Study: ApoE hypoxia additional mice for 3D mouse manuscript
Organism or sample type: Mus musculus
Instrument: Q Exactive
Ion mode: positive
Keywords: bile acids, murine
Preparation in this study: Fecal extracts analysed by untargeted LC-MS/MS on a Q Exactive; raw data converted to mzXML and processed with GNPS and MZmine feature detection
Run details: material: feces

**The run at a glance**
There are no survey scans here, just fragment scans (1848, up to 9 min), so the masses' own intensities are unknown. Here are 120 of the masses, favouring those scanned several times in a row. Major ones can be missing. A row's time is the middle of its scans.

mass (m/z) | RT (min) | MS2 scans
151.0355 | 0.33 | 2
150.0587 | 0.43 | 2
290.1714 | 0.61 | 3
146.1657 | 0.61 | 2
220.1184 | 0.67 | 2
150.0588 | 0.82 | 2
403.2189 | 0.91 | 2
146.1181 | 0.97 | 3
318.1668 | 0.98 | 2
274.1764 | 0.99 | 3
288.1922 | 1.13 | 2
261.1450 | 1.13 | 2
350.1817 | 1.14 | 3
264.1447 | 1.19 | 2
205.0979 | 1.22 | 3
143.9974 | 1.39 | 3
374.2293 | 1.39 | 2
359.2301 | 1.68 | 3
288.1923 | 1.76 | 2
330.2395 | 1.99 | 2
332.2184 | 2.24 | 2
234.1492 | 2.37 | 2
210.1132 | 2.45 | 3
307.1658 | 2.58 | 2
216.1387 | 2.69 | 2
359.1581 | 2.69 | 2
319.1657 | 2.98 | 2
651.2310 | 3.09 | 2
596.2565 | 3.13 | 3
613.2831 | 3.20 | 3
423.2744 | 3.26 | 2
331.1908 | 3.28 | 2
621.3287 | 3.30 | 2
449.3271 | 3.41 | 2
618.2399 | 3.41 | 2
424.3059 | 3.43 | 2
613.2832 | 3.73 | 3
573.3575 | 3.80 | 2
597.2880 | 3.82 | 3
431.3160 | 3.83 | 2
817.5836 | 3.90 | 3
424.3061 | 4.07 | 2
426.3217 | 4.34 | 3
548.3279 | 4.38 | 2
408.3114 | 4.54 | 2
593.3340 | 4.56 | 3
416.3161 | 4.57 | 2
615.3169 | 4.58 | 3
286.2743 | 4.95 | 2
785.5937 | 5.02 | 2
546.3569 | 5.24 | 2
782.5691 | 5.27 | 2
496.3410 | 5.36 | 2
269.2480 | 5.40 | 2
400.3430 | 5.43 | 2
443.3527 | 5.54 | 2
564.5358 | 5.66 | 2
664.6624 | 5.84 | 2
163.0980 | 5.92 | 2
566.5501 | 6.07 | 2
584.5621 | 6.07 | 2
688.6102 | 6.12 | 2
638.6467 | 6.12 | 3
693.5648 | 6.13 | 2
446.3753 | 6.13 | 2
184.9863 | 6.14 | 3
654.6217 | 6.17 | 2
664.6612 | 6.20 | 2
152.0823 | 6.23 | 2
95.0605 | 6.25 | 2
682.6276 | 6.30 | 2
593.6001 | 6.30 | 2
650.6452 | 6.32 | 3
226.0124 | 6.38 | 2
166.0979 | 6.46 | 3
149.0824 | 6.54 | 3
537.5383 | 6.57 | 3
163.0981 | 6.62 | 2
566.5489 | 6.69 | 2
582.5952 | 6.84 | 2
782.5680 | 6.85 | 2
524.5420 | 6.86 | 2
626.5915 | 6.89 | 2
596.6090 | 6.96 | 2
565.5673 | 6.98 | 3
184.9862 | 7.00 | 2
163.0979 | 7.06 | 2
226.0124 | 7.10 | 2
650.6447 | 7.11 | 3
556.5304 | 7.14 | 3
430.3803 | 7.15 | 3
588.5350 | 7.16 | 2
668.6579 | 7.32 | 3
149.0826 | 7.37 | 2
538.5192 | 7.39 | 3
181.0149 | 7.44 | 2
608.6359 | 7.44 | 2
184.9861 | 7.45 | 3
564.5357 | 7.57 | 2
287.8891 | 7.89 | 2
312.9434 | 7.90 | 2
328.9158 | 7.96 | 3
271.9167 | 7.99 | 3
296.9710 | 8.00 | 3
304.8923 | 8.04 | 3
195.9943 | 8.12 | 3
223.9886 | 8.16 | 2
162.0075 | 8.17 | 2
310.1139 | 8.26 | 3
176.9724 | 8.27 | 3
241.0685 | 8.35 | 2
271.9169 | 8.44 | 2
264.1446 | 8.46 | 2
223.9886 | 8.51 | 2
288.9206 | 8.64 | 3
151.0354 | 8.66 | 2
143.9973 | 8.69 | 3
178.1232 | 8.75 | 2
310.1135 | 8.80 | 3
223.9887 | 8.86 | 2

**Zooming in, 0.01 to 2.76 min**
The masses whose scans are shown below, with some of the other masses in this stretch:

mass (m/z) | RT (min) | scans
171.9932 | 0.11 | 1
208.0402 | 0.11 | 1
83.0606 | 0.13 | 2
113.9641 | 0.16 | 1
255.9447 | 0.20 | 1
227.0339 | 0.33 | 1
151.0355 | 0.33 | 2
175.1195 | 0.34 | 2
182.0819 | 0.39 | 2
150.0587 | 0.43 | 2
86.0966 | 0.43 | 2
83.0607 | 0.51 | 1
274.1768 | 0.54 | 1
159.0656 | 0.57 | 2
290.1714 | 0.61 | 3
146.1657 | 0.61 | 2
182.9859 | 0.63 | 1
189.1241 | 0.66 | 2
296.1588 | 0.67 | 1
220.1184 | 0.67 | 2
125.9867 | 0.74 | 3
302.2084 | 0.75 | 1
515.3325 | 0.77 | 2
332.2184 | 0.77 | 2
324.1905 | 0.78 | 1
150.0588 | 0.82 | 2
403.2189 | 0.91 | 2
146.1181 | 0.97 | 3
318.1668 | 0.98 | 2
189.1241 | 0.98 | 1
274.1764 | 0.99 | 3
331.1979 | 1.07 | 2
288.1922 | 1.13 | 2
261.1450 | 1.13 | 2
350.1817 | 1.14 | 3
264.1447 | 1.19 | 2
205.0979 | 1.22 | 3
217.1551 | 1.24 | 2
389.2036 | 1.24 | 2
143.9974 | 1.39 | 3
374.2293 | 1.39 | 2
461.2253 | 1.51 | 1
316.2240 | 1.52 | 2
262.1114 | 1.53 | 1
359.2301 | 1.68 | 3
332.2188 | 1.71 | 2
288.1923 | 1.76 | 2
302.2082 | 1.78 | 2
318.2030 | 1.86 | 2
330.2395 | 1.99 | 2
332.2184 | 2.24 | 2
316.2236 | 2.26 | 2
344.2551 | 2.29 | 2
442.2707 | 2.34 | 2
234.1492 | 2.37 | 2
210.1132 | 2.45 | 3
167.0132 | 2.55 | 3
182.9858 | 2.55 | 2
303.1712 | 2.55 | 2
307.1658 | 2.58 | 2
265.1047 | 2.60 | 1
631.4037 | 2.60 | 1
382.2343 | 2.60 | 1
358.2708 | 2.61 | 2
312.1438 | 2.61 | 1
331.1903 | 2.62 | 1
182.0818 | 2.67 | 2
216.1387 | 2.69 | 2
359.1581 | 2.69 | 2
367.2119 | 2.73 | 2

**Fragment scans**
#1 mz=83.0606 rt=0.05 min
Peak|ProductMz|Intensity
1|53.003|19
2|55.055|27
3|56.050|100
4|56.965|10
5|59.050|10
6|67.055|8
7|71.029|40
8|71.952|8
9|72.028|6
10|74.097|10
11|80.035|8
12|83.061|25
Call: C4H7N2+; most likely C4H6N2 as [M+H]+. No structure assigned.

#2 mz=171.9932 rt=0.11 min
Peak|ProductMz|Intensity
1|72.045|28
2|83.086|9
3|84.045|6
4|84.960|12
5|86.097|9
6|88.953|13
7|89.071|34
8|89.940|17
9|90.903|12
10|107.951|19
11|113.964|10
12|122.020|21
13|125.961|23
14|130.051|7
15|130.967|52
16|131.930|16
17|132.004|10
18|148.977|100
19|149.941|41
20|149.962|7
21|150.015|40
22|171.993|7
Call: Reads as inorganic or metal-containing ion. Estimated probability 0.80.

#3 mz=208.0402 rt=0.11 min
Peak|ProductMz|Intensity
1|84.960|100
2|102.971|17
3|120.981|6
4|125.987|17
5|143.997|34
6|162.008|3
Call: Likely calcium adduct ion: CaC7H10N3O2+. Estimated probability 0.80.

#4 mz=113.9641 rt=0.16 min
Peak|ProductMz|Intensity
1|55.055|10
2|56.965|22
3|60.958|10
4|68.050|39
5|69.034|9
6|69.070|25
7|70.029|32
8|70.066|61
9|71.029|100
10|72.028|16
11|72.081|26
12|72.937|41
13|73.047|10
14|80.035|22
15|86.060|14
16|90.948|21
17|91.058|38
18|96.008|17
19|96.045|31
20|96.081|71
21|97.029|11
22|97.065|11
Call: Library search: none. No formula scored well.

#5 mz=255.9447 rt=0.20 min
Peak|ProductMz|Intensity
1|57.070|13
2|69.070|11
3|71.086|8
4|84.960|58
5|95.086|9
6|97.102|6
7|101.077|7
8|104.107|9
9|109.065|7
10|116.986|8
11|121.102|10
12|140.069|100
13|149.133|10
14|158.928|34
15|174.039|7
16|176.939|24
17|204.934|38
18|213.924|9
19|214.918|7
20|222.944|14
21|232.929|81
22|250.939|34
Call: Reads as inorganic or metal-containing ion. Estimated probability 0.80.

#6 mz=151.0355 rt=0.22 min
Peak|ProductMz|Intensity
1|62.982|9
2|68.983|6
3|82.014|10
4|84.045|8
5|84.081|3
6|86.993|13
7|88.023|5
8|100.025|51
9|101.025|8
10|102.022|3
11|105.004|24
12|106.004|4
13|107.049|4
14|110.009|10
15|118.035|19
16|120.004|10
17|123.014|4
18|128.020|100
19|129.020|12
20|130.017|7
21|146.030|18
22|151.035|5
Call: Likely magnesium adduct ion: MgC5H7N2O2+. Estimated probability 0.79.

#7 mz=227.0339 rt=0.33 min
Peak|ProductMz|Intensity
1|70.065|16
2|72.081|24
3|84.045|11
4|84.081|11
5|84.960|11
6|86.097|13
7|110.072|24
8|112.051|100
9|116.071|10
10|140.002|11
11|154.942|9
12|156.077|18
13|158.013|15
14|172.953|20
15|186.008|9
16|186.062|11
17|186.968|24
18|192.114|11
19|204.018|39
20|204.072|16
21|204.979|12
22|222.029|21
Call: Reads as metal adduct ion. Estimated probability 0.53.

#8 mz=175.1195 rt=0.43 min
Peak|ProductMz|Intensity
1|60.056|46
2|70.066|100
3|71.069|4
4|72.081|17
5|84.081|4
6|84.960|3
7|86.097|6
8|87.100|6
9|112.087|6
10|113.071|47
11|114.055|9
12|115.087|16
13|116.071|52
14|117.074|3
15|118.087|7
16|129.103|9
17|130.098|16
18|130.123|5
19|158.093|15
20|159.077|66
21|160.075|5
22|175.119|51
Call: [M+H]+ of C6H14N4O2, probably Arginine, NC(N)=NCCCC(N)C(=O)O. Estimated probability 0.80. Likely class: Carboxylic acids and derivatives.
Possible structures for C6H14N4O2 [M+H]+ (probability):
- Arginine, NC(N)=NCCCC(N)C(=O)O (0.80)
- none of these (0.20)
Peaks:
- 70.066 C4H8N+
- 72.081 C4H10N+
- 86.097 C5H12N+ (CH3N3O2 lost)
- 112.087 C5H10N3+ (CH5NO2 lost)
- 113.071 C5H9N2O+ (CH6N2O lost)
- 114.055 C5H8NO2+ (CH7N3 lost)
- 115.087 C5H11N2O+ (CH4N2O lost)
- 116.071 C5H10NO2+ (CH5N3 lost)
- 118.087 C5H12NO2+ (CH3N3 lost)
- 130.098 C5H12N3O+ (CH3NO lost)
- 158.093 C6H12N3O2+ (NH3 lost)
- 175.119 C6H15N4O2+ precursor

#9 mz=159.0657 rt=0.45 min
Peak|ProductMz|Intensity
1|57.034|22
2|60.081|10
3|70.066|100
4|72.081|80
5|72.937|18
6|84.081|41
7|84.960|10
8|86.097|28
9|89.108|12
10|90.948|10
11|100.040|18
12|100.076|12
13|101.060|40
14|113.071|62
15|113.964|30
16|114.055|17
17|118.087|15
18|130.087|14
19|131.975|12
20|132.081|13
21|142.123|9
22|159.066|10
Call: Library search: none. No formula scored well. Small ions: 114.055 C5H8NO2+, 113.071 C5H9N2O+, 101.060 C5H9O2+, 100.040 C4H6NO2+, 57.034 C3H5O+.

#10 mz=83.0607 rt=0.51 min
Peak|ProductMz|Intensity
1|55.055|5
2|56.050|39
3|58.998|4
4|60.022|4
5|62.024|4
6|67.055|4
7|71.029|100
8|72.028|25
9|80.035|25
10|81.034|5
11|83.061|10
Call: Best ion formula, uncertain: C4H7N2+. A better scan would help confirm this. Much of the strong signal is not assigned to this ion.

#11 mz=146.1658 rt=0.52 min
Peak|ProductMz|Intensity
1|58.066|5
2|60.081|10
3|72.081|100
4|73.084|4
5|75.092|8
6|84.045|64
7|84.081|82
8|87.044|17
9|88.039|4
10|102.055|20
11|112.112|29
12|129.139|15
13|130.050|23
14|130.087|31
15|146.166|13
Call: [M+H]+ of C7H19N3: spermidine, NCCCCNCCCN. Much of the strong signal is not assigned to this ion.

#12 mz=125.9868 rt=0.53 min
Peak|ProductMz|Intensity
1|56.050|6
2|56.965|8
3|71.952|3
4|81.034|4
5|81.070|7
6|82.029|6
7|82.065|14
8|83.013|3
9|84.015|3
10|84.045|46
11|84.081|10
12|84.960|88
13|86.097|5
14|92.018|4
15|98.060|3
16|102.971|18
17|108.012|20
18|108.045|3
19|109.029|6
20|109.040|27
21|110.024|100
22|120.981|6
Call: Reads as inorganic or metal-containing ion. A better scan would help confirm this. Estimated probability 0.78.

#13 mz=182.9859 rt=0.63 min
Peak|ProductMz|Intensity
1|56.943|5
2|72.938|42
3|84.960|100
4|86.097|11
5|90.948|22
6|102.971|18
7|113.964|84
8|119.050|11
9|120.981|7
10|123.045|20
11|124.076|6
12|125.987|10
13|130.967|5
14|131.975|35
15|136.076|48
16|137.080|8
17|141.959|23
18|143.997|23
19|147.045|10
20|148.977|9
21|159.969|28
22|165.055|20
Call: Likely iron adduct ion: FeC5H7N2O2+. Estimated probability 0.88.

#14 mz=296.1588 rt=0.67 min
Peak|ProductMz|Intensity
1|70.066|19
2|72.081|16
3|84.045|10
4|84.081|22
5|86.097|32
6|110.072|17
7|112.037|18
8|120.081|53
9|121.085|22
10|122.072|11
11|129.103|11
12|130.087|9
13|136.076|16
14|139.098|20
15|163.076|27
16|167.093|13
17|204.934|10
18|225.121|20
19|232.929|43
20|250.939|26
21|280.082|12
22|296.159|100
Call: Best ion formula, uncertain: C12H23N3NaO4+. This ion alone may not settle the call. Estimated probability 0.70.
Peaks:
- 70.066 C4H8N+
- 72.081 C4H10N+
- 84.045 C4H6NO+
- 84.081 C5H10N+
- 86.097 C5H12N+
- 110.072 C5H8N3+
- 112.037 C3H7NNaO2+
- 120.081 C8H10N+
- 122.072 C6H8N3+
- 129.103 C6H13N2O+
- 130.087 C6H12NO2+
- 136.076 C8H10NO+
- 163.076 C10H11O2+
- 225.121 C9H18N2NaO3+ (C3H5NO lost)
- 296.159 C12H23N3NaO4+ precursor

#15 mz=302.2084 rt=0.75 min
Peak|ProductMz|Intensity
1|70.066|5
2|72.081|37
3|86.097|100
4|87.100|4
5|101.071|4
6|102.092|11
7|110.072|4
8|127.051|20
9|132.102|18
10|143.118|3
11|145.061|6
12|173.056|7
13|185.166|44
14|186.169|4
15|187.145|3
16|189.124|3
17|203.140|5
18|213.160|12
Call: [M+H]+ of C14H27N3O4; a weak lead is Ile-Val-Ala, CCC(C)C(N)C(=O)NC(C(=O)NC(C)C(=O)O)C(C)C or something close to it. Estimated probability 0.50.
Possible structures for C14H27N3O4 [M+H]+ (probability):
- Ile-Val-Ala, CCC(C)C(N)C(=O)NC(C(=O)NC(C)C(=O)O)C(C)C (0.23)
- Val-Ile-Ala, CCC(C)C(NC(=O)C(N)C(C)C)C(=O)NC(C)C(=O)O (0.04)
- Leu-Val-Ala, CC(C)CC(N)C(=O)NC(C(=O)NC(C)C(=O)O)C(C)C (0.03)
- none of these (0.70)
Peaks:
- 70.066 C4H8N+
- 72.081 C4H10N+
- 86.097 C5H12N+
- 101.071 C4H9N2O+
- 102.092 C5H12NO+
- 127.051 C5H7N2O2+
- 132.102 C6H14NO2+
- 145.061 C5H9N2O3+
- 173.056 C6H9N2O4+
- 185.166 C10H21N2O+
- 203.140 C9H19N2O3+ (C5H9NO lost)
- 213.160 C11H21N2O2+ (C3H7NO2 lost)

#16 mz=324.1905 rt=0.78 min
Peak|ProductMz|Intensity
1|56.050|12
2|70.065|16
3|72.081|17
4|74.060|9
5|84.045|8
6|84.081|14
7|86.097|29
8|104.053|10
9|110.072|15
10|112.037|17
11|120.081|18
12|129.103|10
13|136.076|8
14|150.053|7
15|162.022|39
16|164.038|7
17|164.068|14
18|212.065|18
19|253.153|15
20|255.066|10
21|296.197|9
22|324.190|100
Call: Appears at about the same time as scan 15, and the two masses fit one molecule, C14H27N3O4, as [M+H]+ there and [M+Na]+ here. The ion is then C14H27N3NaO4+.
Peaks:
- 56.050 C3H6N+
- 70.065 C4H8N+
- 72.081 C4H10N+
- 74.060 C3H8NO+
- 84.045 C4H6NO+
- 84.081 C5H10N+
- 86.097 C5H12N+
- 110.072 C5H8N3+
- 112.037 C3H7NNaO2+
- 120.081 C8H10N+
- 129.103 C6H13N2O+
- 136.076 C8H10NO+
- 150.053 C6H9NNaO2+
- 164.068 C7H11NNaO2+
- 212.065 C6H11N3NaO4+
- 253.153 C11H22N2NaO3+ (C3H5NO lost)
- 324.190 C14H27N3NaO4+ precursor

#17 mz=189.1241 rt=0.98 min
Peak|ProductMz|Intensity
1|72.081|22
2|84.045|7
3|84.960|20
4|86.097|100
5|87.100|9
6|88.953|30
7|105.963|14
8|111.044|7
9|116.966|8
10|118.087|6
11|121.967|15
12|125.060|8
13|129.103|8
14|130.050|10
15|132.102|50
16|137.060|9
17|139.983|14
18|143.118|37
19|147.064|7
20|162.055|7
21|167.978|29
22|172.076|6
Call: C8H17N2O3+; most likely C8H16N2O3 as [M+H]+. No structure assigned. Estimated probability 0.89. Likely class: Carboxylic acids and derivatives.
Possible structures for C8H16N2O3 [M+H]+ (probability):
- Gly-Ile, CCC(C)C(NC(=O)CN)C(=O)O (0.10)
- Gly-Leu, CC(C)CC(NC(=O)CN)C(=O)O (0.10)
- none of these (0.80)
Peaks:
- 72.081 C4H10N+
- 84.045 C4H6NO+
- 86.097 C5H12N+
- 111.044 C6H7O2+
- 118.087 C5H12NO2+ (C3H5NO lost)
- 125.060 C7H9O2+
- 129.103 C6H13N2O+ (C2H4O2 lost)
- 130.050 C5H8NO3+ (C3H9N lost)
- 132.102 C6H14NO2+ (C2H3NO lost)
- 143.118 C7H15N2O+ (CH2O2 lost)

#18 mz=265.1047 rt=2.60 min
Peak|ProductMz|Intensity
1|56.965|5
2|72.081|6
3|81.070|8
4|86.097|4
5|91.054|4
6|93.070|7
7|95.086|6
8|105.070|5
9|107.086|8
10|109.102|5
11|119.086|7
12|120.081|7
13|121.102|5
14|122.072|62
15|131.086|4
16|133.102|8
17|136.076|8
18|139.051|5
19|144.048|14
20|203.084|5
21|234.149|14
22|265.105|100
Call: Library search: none. Ranked ion formulas (unconfirmed): C10H13N6O3+, score 0.26. Small ions: 133.102 C10H13+, 122.072 C6H8N3+, 121.102 C9H13+, 120.081 C8H10N+, 119.086 C9H11+, 109.102 C8H13+, 107.086 C8H11+, 105.070 C8H9+, 95.086 C7H11+, 93.070 C7H9+, 91.054 C7H7+, 86.097 C5H12N+, 81.070 C6H9+, 72.081 C4H10N+.

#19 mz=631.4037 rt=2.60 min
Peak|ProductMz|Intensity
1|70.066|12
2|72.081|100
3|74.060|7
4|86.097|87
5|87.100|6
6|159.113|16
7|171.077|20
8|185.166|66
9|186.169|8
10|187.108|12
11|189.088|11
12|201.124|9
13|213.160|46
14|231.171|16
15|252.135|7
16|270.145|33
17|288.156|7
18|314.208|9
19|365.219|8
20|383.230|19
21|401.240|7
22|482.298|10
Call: [M+H]+ of C29H54N6O9; a weak lead is CC(C)CC(N)C(=O)NC(C(=O)NC(C(=O)NC(C(=O)NC(CO)C(=O)NC(CC(C)C)C(=O)O)C(C)C)C(C)O)C(C)C or something close to it. Estimated probability 0.51.
Peaks:
- 70.066 C4H8N+
- 72.081 C4H10N+
- 74.060 C3H8NO+
- 86.097 C5H12N+
- 159.113 C7H15N2O2+
- 171.077 C7H11N2O3+
- 185.166 C10H21N2O+
- 187.108 C8H15N2O3+
- 189.088 C7H13N2O4+
- 201.124 C9H17N2O3+
- 213.160 C11H21N2O2+
- 231.171 C11H23N2O3+
- 252.135 C12H18N3O3+
- 270.145 C12H20N3O4+
- 288.156 C12H22N3O5+
- 314.208 C15H28N3O4+
- 401.240 C18H33N4O6+
- 482.298 C23H40N5O6+

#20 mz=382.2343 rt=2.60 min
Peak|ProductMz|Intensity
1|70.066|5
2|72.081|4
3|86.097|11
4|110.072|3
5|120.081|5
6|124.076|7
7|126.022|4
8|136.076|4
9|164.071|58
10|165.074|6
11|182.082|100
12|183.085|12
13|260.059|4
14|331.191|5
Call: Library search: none. Ranked ion formulas (unconfirmed): C19H32N3O5+, score 0.50. The first would be C19H31N3O5 as [M+H]+. Assuming C19H32N3O5+: fragments: 182.082 C9H12NO3+, 164.071 C9H10NO2+, 136.076 C8H10NO+, 124.076 C7H10NO+, 120.081 C8H10N+, 86.097 C5H12N+, 70.066 C4H8N+.

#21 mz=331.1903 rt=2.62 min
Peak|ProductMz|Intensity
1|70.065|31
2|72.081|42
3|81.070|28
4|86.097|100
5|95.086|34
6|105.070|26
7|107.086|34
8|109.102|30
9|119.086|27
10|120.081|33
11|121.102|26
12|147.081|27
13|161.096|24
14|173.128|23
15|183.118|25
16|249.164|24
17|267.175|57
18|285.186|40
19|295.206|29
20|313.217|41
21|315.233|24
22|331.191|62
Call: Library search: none. No formula scored well. Losses from the precursor: CH2O2 to 285.186, CH2O2 + H2O to 267.175. Small ions: 121.102 C9H13+, 120.081 C8H10N+, 119.086 C9H11+, 109.102 C8H13+, 107.086 C8H11+, 105.070 C8H9+, 95.086 C7H11+, 86.097 C5H12N+, 81.070 C6H9+, 72.081 C4H10N+, 70.065 C4H8N+. Often a marker: 120.081 (phenylalanine immonium), 86.097 (leucine or isoleucine immonium), 70.065 (proline immonium); isomers are possible.

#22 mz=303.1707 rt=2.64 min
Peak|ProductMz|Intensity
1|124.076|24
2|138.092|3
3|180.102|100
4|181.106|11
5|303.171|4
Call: Best ion formula, uncertain: C17H23N2O3+. Estimated probability 0.53.
Peaks:
- 124.076 C7H10NO+
- 180.102 C10H14NO2+
- 303.171 C17H23N2O3+ precursor

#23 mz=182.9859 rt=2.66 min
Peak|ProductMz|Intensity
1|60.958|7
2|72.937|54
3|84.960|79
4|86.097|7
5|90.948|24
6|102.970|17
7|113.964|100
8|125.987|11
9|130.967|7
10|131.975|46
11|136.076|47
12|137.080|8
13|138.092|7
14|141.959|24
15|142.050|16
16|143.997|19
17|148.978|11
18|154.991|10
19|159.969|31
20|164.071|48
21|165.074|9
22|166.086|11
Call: Reads as inorganic or metal-containing ion. Estimated probability 0.80.

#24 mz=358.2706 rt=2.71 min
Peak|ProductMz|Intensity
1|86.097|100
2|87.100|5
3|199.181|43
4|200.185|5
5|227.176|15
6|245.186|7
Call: C18H36N3O4+; most likely C18H35N3O4 as [M+H]+. No structure assigned. Estimated probability 0.99.
Possible structures for C18H35N3O4 [M+H]+ (probability):
- Leu-leu-leu, CC(C)CC(N)C(=O)NC(CC(C)C)C(=O)NC(CC(C)C)C(=O)O (0.15)
- Ile-Ile-Ile, CCC(C)C(N)C(=O)NC(C(=O)NC(C(=O)O)C(C)CC)C(C)CC (0.04)
- none of these (0.81)
Peaks:
- 86.097 C5H12N+
- 199.181 C11H23N2O+
- 227.176 C12H23N2O2+
- 245.186 C12H25N2O3+

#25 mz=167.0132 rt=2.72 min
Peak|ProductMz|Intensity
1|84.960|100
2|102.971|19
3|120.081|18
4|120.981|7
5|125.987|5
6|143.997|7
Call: Likely calcium adduct ion: CaC5H7N2O2+. Estimated probability 0.86.

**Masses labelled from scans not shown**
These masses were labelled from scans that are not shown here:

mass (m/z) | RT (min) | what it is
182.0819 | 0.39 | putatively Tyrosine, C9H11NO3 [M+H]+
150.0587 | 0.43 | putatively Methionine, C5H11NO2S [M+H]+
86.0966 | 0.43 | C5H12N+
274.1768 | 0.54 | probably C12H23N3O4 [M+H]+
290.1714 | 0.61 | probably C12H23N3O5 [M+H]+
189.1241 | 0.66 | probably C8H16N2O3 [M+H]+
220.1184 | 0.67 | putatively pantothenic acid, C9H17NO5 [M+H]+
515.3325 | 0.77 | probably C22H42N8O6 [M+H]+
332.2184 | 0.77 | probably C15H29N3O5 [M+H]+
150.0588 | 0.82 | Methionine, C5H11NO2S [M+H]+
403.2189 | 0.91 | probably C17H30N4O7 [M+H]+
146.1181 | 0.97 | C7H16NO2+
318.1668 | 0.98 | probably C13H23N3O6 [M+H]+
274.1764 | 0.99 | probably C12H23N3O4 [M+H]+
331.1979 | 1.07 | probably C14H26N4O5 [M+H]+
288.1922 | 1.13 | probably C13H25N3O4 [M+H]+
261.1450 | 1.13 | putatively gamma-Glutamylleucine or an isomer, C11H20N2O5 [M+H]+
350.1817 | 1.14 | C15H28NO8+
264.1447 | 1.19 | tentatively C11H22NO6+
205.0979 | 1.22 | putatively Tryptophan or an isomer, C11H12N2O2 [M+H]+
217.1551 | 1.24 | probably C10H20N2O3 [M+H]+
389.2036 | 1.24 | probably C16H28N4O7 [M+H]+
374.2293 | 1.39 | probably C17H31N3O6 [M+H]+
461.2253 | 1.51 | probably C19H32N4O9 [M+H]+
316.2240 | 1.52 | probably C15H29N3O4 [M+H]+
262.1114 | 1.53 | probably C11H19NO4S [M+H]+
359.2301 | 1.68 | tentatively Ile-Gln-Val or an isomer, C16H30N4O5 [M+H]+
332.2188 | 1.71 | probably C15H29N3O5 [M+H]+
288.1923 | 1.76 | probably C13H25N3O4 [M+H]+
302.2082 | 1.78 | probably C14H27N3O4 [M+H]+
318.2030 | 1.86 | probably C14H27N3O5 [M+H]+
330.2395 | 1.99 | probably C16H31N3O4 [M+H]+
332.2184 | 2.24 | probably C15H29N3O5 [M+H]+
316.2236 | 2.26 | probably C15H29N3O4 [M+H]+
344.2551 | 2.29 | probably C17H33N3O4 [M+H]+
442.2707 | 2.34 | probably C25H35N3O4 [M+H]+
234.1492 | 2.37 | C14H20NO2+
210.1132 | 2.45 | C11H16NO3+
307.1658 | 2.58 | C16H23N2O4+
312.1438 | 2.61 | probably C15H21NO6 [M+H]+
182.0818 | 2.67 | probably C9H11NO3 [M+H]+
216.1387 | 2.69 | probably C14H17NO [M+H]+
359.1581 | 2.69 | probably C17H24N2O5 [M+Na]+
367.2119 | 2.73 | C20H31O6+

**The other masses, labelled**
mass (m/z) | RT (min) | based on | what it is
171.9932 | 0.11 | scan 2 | probably an inorganic or metal-containing ion
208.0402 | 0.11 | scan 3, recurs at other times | probably a calcium adduct ion (perhaps background, or a peak's tail)
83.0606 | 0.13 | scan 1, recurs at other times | probably C4H6N2 [M+H]+ (perhaps background, or a peak's tail)
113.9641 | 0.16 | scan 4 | unknown
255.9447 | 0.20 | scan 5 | probably an inorganic or metal-containing ion
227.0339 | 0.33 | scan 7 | probably a metal adduct ion
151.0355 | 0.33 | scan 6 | probably a magnesium adduct ion
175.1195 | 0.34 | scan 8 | likely Arginine, C6H14N4O2 [M+H]+
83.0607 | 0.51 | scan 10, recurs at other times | tentatively C4H7N2+ (the spectrum may be mixed) (perhaps background, or a peak's tail)
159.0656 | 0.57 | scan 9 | unknown
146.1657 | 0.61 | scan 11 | likely spermidine, C7H19N3 [M+H]+ (the spectrum may be mixed)
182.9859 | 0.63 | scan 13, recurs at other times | probably an iron adduct ion (perhaps background, or a peak's tail)
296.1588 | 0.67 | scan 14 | tentatively C12H23N3NaO4+
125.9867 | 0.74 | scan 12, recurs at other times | probably an inorganic or metal-containing ion (perhaps background, or a peak's tail)
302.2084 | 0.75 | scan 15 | tentatively Ile-Val-Ala or an isomer, C14H27N3O4 [M+H]+
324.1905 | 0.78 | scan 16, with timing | probably [M+Na]+ of the molecule that gives 302.2084 (tentatively Ile-Val-Ala or an isomer)
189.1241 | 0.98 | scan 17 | probably C8H16N2O3 [M+H]+
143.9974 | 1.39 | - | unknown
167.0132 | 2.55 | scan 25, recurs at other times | probably a calcium adduct ion (perhaps background, or a peak's tail)
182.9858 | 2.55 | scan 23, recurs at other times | probably an inorganic or metal-containing ion (perhaps background, or a peak's tail)
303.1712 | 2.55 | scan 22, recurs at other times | tentatively C17H23N2O3+ (perhaps background, or a peak's tail)
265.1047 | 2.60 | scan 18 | unknown
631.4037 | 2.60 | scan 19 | tentatively CC(C)CC(N)C(=O)NC(C(=O)NC(C(=O)NC(C(=O)NC(CO)C(=O)NC(CC(C)C)C(=O)O)C(C)C)C(C)O)C(C)C or an isomer, C29H54N6O9 [M+H]+
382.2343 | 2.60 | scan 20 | unknown
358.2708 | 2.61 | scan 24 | probably C18H35N3O4 [M+H]+
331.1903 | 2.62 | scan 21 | unknown

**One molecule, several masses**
- At 0.75 min, 2 masses probably come from one molecule, tentatively Ile-Val-Ala or an isomer (C14H27N3O4): 302.2084 [M+H]+ and 324.1905 [M+Na]+.